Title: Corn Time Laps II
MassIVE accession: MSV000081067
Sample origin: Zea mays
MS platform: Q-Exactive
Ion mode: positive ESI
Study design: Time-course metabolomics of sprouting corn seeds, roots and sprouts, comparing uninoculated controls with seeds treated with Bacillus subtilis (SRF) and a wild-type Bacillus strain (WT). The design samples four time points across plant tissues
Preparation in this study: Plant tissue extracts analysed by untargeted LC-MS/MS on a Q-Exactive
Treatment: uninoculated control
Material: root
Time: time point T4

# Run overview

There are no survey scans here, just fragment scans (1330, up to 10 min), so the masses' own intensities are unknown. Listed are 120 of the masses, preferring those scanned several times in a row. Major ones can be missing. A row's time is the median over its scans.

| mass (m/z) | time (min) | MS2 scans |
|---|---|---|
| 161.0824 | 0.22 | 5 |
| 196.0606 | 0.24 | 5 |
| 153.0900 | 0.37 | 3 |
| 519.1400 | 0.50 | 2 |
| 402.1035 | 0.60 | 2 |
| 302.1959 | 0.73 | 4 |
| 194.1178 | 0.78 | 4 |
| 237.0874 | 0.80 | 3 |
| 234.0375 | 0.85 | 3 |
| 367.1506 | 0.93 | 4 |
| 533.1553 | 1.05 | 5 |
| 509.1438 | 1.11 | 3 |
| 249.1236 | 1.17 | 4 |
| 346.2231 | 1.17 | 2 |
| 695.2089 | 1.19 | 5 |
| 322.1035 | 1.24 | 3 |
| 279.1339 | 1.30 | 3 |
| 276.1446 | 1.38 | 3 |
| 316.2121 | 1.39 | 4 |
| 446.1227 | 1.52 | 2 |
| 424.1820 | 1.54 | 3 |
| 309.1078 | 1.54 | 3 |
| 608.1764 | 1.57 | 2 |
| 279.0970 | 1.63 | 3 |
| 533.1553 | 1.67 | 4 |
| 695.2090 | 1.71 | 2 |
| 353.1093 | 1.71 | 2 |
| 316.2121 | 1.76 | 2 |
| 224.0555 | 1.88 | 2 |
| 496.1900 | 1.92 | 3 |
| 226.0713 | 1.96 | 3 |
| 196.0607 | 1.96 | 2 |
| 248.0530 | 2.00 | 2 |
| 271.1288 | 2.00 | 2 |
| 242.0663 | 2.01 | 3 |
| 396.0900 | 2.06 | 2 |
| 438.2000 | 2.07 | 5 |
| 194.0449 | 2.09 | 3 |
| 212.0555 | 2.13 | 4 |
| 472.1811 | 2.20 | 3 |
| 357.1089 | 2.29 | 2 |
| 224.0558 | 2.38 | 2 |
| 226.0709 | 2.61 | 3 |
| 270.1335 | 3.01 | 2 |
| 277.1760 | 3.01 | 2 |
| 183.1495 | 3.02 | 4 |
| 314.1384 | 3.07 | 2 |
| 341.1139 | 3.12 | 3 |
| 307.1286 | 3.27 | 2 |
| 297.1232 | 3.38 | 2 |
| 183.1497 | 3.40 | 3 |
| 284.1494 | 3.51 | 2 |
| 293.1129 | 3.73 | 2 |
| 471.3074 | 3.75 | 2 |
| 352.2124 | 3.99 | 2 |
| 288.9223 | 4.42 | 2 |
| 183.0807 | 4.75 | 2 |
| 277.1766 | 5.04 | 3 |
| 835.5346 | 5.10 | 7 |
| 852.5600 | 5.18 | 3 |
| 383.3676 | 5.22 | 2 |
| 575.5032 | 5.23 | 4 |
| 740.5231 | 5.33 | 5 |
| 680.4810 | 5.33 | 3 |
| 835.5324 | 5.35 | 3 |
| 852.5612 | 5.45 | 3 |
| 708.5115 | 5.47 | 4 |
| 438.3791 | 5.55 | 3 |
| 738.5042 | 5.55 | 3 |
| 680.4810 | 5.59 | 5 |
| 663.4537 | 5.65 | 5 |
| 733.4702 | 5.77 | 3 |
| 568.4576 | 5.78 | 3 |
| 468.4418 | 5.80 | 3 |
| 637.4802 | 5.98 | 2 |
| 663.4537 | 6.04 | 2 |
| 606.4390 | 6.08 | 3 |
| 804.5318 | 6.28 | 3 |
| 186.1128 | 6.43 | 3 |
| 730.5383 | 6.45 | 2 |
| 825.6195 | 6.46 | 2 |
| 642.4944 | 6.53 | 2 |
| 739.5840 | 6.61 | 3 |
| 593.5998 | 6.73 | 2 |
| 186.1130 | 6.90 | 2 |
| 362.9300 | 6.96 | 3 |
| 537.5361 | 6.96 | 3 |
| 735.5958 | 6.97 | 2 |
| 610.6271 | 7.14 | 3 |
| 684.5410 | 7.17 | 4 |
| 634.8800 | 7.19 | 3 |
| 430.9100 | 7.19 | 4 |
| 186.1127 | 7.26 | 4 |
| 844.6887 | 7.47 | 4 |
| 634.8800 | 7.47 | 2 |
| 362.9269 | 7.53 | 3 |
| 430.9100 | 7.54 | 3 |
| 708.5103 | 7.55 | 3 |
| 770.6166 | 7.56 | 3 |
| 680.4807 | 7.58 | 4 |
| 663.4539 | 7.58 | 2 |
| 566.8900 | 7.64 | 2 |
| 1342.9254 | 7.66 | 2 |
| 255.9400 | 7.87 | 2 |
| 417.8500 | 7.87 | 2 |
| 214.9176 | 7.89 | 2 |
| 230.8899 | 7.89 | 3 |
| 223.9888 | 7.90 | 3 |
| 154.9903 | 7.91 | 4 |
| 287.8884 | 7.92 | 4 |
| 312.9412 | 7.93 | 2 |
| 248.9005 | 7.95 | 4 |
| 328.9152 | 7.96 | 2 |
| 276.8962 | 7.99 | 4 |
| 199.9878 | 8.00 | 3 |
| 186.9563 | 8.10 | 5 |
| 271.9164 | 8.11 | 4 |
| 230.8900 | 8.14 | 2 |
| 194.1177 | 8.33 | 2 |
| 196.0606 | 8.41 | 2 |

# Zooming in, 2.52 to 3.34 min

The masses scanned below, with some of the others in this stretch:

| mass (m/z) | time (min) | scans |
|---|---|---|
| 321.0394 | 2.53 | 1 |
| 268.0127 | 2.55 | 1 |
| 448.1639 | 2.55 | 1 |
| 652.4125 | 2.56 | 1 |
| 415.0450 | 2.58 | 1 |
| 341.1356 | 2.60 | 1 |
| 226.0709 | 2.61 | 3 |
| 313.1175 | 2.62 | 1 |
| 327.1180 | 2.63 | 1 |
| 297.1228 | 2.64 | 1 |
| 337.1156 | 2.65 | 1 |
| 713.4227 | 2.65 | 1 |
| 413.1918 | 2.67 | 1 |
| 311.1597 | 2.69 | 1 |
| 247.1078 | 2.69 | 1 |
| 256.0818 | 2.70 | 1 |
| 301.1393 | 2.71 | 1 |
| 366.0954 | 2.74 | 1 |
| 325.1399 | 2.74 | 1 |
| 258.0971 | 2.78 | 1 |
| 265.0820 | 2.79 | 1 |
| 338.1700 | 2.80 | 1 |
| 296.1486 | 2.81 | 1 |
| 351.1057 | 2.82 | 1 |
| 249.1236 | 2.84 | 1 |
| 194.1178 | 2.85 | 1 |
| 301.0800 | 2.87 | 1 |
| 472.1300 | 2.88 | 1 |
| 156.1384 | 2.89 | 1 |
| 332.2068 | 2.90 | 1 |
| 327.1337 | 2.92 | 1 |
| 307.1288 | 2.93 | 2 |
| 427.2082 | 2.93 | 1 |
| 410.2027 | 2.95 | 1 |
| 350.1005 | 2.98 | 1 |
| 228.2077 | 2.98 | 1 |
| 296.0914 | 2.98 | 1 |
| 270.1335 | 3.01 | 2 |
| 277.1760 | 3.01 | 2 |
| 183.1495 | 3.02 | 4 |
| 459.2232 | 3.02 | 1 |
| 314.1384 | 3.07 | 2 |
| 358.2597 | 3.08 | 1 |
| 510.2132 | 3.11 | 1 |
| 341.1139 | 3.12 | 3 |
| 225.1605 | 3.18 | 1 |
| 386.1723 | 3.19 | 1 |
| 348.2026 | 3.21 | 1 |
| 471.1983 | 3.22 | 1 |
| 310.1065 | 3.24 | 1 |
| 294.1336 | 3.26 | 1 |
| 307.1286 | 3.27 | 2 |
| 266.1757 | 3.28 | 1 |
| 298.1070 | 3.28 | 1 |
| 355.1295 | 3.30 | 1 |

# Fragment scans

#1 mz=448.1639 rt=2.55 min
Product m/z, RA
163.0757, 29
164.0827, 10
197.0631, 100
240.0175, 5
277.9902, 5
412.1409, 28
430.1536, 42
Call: Precursor loses H2O to 430.1536. Tentative formulas, best first: C19H30NO9S+ 0.43.

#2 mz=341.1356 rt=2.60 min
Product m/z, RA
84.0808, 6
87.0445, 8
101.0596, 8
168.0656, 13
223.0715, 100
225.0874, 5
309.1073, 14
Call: Small ions: 168.0656 C8H10NO3+, 101.0596 C5H9O2+, 87.0445 C4H7O2+, 84.0808 C5H10N+. Tentative formulas, best first: C15H21N2O7+ 0.11.

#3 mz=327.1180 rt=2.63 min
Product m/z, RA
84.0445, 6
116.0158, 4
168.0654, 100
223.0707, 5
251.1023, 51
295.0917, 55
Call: Precursor loses CH4O to 295.0917. Small ions: 168.0654 C8H10NO3+, 84.0445 C4H6NO+. Tentative formulas, best first: C14H19N2O7+ 0.42.

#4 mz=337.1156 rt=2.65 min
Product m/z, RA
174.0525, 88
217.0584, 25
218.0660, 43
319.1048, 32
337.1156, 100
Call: Tentative composition C17H18N2NaO4+. This ion alone may not settle the call.
Annotated peaks: 174.0525: C8H9NNaO2+ | 217.0584: C9H10N2NaO3+ | 218.0660: C9H11N2NaO3+• | 319.1048: C17H16N2NaO3+ (loss of H2O) | 337.1156: C17H18N2NaO4+ (precursor)

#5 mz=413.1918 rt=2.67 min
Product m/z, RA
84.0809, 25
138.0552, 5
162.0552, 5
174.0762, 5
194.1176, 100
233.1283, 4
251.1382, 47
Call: Precursor loses C6H10O5 to 251.1382. Tentative formulas, best first: C19H29N2O8+ 0.66. Assuming C19H29N2O8+: fragment formulas: 251.1382 C13H19N2O3+, 233.1283 C13H17N2O2+, 194.1176 C11H16NO2+, 174.0762 C7H12NO4+, 162.0552 C9H8NO2+, 138.0552 C7H8NO2+, 84.0809 C5H10N+.

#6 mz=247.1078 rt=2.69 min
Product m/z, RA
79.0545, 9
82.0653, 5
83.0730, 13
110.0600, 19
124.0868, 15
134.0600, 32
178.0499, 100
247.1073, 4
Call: Tentative composition C13H15N2O3+.
Ranked candidates for C13H14N2O3 [M+H]+: 0.10 COc1cc2c(cc1O)N=CC1CCCN1C2=O | 0.05 COc1ccc2c(c1)C(=O)N1CCCC1C(=O)N2 | 0.85 other
Annotated peaks: 79.0545: C6H7+ | 82.0653: C5H8N+ | 110.0600: C6H8NO+ | 134.0600: C8H8NO+ | 178.0499: C9H8NO3+ (loss of C4H7N) | 247.1073: C13H15N2O3+ (precursor)

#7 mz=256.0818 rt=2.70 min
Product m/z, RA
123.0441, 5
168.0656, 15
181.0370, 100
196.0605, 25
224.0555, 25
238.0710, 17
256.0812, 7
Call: Ion formula C11H14NO6+; adduct and structure open. Class: Carboxylic acids and derivatives.
Annotated peaks: 123.0441: C7H7O2+ | 168.0656: C8H10NO3+ (loss of C3H4O3) | 181.0370: C8H7NO4+• | 196.0605: C9H10NO4+ (loss of C2H4O2) | 224.0555: C10H10NO5+ (loss of CH4O) | 238.0710: C11H12NO5+ (loss of H2O) | 256.0812: C11H14NO6+ (precursor)

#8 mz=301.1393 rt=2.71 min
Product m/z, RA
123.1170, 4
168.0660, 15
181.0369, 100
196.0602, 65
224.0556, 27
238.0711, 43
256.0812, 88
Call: Precursor loses C2H7N to 256.0812. Tentative formulas, best first: C13H21N2O6+ 0.80. The first would be C13H20N2O6 as [M+H]+. Assuming C13H21N2O6+: assigned product ions: 256.0812 C11H14NO6+, 238.0711 C11H12NO5+, 224.0556 C10H10NO5+, 196.0602 C9H10NO4+, 168.0660 C8H10NO3+, 123.1170 C9H15+.

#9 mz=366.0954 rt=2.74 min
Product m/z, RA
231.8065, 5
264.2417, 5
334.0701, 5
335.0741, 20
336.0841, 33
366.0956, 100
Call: Tentative composition C18H17NNaO6+.
Annotated peaks: 334.0701: C17H13NNaO5+ (loss of CH4O) | 336.0841: C17H15NNaO5+ (loss of CH2O) | 366.0956: C18H17NNaO6+ (precursor)

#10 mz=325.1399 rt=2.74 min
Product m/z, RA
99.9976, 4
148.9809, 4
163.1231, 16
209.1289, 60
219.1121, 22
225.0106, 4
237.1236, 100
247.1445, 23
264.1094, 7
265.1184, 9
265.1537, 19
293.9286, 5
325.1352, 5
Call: Tentative formulas, best first: C15H21N2O6+ 0.80. The first would be C15H20N2O6 as [M+H]+. Assuming C15H21N2O6+: peaks explained: 265.1184 C13H17N2O4+, 247.1445 C14H19N2O2+, 237.1236 C12H17N2O3+, 219.1121 C12H15N2O2+, 209.1289 C11H17N2O2+, 163.1231 C10H15N2+.

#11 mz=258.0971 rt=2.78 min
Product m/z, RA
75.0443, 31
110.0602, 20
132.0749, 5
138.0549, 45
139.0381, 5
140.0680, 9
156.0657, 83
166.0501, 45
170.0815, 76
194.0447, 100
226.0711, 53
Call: C11H16NO6+; most likely C11H15NO6 as [M+H]+. No structure assigned.
Annotated peaks: 75.0443: C3H7O2+ | 110.0602: C6H8NO+ | 138.0549: C7H8NO2+ | 139.0381: C7H7O3+ | 156.0657: C7H10NO3+ | 166.0501: C8H8NO3+ (loss of C3H8O3) | 170.0815: C8H12NO3+ (loss of C3H4O3) | 194.0447: C9H8NO4+ | 226.0711: C10H12NO5+ (loss of CH4O)

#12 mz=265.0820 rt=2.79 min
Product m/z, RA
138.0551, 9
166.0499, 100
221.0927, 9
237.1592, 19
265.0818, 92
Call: C12H13N2O5+; most likely C12H12N2O5 as [M+H]+. No structure assigned.
Annotated peaks: 138.0551: C7H8NO2+ | 166.0499: C8H8NO3+ (loss of C4H5NO2) | 221.0927: C11H13N2O3+ (loss of CO2) | 265.0818: C12H13N2O5+ (precursor)

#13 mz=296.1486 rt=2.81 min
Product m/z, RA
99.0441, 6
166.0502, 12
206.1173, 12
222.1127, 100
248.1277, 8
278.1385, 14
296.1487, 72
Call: C15H22NO5+; most likely C15H21NO5 as [M+H]+. No structure assigned.
Annotated peaks: 99.0441: C5H7O2+ | 166.0502: C8H8NO3+ | 206.1173: C12H16NO2+ (loss of C3H6O3) | 222.1127: C12H16NO3+ (loss of C3H6O2) | 248.1277: C14H18NO3+ (loss of CH4O2) | 278.1385: C15H20NO4+ (loss of H2O) | 296.1487: C15H22NO5+ (precursor)

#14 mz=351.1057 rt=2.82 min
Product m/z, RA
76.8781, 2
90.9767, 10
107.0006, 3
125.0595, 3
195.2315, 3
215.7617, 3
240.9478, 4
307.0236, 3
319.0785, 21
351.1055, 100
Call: Precursor loses CH4O to 319.0785. Small ions: 125.0595 C7H9O2+.

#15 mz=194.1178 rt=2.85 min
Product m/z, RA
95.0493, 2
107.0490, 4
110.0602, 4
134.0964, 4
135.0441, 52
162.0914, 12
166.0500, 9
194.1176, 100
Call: C11H16NO2+; most likely C11H15NO2 as [M+H]+. No structure assigned.
Annotated peaks: 95.0493: C6H7O+ (loss of C5H9NO) | 107.0490: C7H7O+ (loss of C4H9NO) | 110.0602: C6H8NO+ (loss of C5H8O) | 134.0964: C9H12N+ (loss of C2H4O2) | 135.0441: C8H7O2+ (loss of C3H9N) | 162.0914: C10H12NO+ (loss of CH4O) | 194.1176: C11H16NO2+ (precursor)

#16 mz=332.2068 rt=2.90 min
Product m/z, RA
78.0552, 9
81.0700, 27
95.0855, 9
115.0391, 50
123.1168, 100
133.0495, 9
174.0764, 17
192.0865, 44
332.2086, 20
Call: Tentative composition C16H30NO6+.
Annotated peaks: 78.0552: C2H8NO2+ | 81.0700: C6H9+ | 95.0855: C7H11+ | 115.0391: C5H7O3+ | 123.1168: C9H15+ | 133.0495: C5H9O4+ | 174.0764: C7H12NO4+ | 192.0865: C7H14NO5+ | 332.2086: C16H30NO6+ (precursor)

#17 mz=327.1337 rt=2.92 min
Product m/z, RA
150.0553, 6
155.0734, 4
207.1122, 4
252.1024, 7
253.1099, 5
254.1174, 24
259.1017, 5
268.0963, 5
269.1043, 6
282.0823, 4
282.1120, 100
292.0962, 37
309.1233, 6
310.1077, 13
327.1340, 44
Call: C18H19N2O4+; most likely C18H18N2O4 as [M+H]+. No structure assigned.
Annotated peaks: 150.0553: C8H8NO2+ | 207.1122: C11H15N2O2+ | 252.1024: C16H14NO2+ (loss of C2H5NO2) | 254.1174: C16H16NO2+ (loss of C2H3NO2) | 268.0963: C16H14NO3+ (loss of C2H5NO) | 282.1120: C17H16NO3+ (loss of CH3NO) | 292.0962: C18H14NO3+ (loss of H2O + NH3) | 309.1233: C18H17N2O3+ (loss of H2O) | 310.1077: C18H16NO4+ (loss of NH3) | 327.1340: C18H19N2O4+ (precursor)

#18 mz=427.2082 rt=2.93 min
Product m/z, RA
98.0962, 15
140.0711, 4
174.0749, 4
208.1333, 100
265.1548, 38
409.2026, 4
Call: Precursor loses C6H10O5 to 265.1548. Small ions: 98.0962 C6H12N+.

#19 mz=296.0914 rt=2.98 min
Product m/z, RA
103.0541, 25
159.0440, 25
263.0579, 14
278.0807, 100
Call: C17H14NO4+; most likely C17H13NO4 as [M+H]+. No structure assigned.
Annotated peaks: 103.0541: C8H7+ | 159.0440: C10H7O2+ | 263.0579: C16H9NO3+• | 278.0807: C17H12NO3+ (loss of H2O)

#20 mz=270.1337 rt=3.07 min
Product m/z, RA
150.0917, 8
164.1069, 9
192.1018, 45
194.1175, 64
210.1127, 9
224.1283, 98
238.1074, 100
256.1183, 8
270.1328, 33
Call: C13H20NO5+; most likely C13H19NO5 as [M+H]+. No structure assigned. Class: Carboxylic acids and derivatives.
Annotated peaks: 150.0917: C9H12NO+ | 164.1069: C10H14NO+ | 192.1018: C11H14NO2+ (loss of C2H6O3) | 194.1175: C11H16NO2+ (loss of C2H4O3) | 210.1127: C11H16NO3+ (loss of C2H4O2) | 224.1283: C12H18NO3+ (loss of CH2O2) | 238.1074: C12H16NO4+ (loss of CH4O) | 256.1183: C12H18NO5+ (loss of CH2) | 270.1328: C13H20NO5+ (precursor)

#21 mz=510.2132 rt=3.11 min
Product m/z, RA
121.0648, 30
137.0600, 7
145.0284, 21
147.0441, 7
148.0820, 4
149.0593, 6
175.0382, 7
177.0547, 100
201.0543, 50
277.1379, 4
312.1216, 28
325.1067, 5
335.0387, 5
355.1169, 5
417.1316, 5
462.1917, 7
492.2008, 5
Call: Ion formula C28H32NO8+; adduct and structure open. Class: Lignan glycosides.
Annotated peaks: 121.0648: C8H9O+ | 137.0600: C8H9O2+ | 145.0284: C9H5O2+ | 147.0441: C9H7O2+ | 149.0593: C9H9O2+ | 175.0382: C10H7O3+ | 177.0547: C10H9O3+ | 201.0543: C12H9O3+ | 312.1216: C15H20O7+• | 325.1067: C19H17O5+ | 355.1169: C20H19O6+ | 417.1316: C25H21O6+ | 462.1917: C27H28NO6+ (loss of CH4O2) | 492.2008: C28H30NO7+ (loss of H2O)

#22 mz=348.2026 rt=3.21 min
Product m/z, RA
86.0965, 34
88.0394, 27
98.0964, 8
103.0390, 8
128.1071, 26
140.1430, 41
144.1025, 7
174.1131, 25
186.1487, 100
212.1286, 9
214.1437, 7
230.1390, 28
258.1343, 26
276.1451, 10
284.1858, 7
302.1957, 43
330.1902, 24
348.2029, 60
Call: Ion formula C16H30NO7+; adduct and structure open. Class: Carboxylic acids and derivatives.
Annotated peaks: 86.0965: C5H12N+ | 88.0394: C3H6NO2+ | 98.0964: C6H12N+ | 103.0390: C4H7O3+ | 128.1071: C7H14NO+ | 140.1430: C9H18N+ | 144.1025: C7H14NO2+ | 174.1131: C8H16NO3+ | 186.1487: C10H20NO2+ | 212.1286: C11H18NO3+ | 214.1437: C11H20NO3+ | 230.1390: C11H20NO4+ | 258.1343: C12H20NO5+ (loss of C4H10O2) | 276.1451: C12H22NO6+ (loss of C4H8O) | 284.1858: C15H26NO4+ (loss of CH2O2 + H2O) | 302.1957: C15H28NO5+ (loss of CH2O2) | 330.1902: C16H28NO6+ (loss of H2O) | 348.2029: C16H30NO7+ (precursor)

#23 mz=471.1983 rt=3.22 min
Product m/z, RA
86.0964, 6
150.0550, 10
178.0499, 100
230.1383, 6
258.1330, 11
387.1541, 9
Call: Small ions: 86.0964 C5H12N+. Tentative formulas, best first: C21H31N2O10+ 0.28.

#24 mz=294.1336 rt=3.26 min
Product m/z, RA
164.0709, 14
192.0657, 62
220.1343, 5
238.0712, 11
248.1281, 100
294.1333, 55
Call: C15H20NO5+; most likely C15H19NO5 as [M+H]+. No structure assigned.
Ranked candidates for C15H19NO5 [M+H]+: 0.24 CCCCOC(=O)C1NC(C(=O)O)Cc2ccc(O)cc21 | 0.05 COc1cc(C=O)cc2c1OC(C(C)C)C(=O)N2CCO | 0.71 other
Annotated peaks: 164.0709: C9H10NO2+ | 192.0657: C10H10NO3+ | 220.1343: C13H18NO2+ (loss of C2H2O3) | 238.0712: C11H12NO5+ (loss of C4H8) | 248.1281: C14H18NO3+ (loss of CH2O2) | 294.1333: C15H20NO5+ (precursor)

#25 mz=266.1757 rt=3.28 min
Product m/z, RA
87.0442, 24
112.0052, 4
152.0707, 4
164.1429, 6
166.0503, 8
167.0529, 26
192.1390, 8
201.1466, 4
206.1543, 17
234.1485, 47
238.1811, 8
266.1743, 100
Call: Tentative composition C15H24NO3+.
Annotated peaks: 87.0442: C4H7O2+ | 152.0707: C8H10NO2+ | 164.1429: C11H18N+ | 166.0503: C8H8NO3+ | 192.1390: C12H18NO+ (loss of C3H6O2) | 206.1543: C13H20NO+ (loss of C2H4O2) | 234.1485: C14H20NO2+ (loss of CH4O) | 238.1811: C14H24NO2+ (loss of CO) | 266.1743: C15H24NO3+ (precursor)

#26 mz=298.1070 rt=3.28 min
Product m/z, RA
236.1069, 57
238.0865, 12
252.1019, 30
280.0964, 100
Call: Tentative composition C17H16NO4+.
Annotated peaks: 236.1069: C16H14NO+ (loss of CH2O3) | 238.0865: C15H12NO2+ (loss of C2H4O2) | 252.1019: C16H14NO2+ (loss of CH2O2) | 280.0964: C17H14NO3+ (loss of H2O)

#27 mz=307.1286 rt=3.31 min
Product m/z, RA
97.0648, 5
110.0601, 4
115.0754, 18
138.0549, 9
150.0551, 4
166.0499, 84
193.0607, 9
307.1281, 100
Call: C15H19N2O5+; most likely C15H18N2O5 as [M+H]+. No structure assigned. This ion alone may not settle the call.
Annotated peaks: 97.0648: C6H9O+ | 110.0601: C6H8NO+ | 115.0754: C6H11O2+ | 138.0549: C7H8NO2+ | 150.0551: C8H8NO2+ | 166.0499: C8H8NO3+ | 193.0607: C9H9N2O3+ | 307.1281: C15H19N2O5+ (precursor)

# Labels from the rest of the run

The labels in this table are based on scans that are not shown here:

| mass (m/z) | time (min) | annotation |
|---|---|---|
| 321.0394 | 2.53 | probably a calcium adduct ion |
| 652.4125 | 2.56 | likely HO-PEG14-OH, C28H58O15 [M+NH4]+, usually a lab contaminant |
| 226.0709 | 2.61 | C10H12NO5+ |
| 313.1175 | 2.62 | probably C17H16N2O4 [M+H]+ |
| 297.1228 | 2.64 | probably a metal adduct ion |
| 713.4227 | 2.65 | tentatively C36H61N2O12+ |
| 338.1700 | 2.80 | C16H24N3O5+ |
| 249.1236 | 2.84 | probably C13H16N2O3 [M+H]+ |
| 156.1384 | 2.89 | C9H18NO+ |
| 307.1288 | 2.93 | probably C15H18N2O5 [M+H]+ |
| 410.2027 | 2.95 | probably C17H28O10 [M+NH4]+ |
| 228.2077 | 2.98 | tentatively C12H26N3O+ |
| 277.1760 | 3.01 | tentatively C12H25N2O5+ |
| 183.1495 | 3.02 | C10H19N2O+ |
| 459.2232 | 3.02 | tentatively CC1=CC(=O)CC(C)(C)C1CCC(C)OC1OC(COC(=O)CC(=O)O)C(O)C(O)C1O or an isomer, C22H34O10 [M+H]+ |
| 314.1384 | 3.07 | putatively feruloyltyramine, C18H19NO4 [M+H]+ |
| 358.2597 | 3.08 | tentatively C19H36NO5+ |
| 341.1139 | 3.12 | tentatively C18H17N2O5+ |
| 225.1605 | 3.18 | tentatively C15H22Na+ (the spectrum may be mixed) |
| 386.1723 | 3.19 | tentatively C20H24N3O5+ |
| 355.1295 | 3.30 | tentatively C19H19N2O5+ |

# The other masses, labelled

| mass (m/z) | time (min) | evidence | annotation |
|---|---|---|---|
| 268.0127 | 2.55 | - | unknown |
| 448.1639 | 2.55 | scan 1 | unknown |
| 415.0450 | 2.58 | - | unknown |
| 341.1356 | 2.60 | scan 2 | unknown |
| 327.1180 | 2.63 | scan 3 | unknown |
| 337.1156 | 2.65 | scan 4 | tentatively C17H18N2NaO4+ |
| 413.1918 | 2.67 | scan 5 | unknown |
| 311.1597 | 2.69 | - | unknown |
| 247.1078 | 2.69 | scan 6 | tentatively C13H15N2O3+ |
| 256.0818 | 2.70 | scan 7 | C11H14NO6+ |
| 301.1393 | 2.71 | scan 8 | unknown |
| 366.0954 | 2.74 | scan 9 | tentatively C18H17NNaO6+ |
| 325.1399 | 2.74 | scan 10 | unknown |
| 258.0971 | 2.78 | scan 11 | probably C11H15NO6 [M+H]+ |
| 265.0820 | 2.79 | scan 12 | probably C12H12N2O5 [M+H]+ |
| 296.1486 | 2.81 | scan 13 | probably C15H21NO5 [M+H]+ |
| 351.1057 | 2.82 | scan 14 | unknown |
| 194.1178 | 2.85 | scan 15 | probably C11H15NO2 [M+H]+ |
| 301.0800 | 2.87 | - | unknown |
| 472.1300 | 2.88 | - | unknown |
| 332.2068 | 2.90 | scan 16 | tentatively C16H30NO6+ |
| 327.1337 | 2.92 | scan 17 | probably C18H18N2O4 [M+H]+ |
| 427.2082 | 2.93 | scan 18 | unknown |
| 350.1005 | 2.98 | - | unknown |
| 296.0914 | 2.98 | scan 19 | probably C17H13NO4 [M+H]+ |
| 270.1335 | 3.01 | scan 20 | probably C13H19NO5 [M+H]+ |
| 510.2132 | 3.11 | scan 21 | C28H32NO8+ |
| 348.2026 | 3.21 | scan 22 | C16H30NO7+ |
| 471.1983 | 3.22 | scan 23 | unknown |
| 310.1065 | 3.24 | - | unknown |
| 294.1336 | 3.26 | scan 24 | probably C15H19NO5 [M+H]+ |
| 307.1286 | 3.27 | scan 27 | probably C15H18N2O5 [M+H]+ |
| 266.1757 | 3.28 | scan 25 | tentatively C15H24NO3+ |
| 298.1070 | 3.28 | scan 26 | tentatively C17H16NO4+ |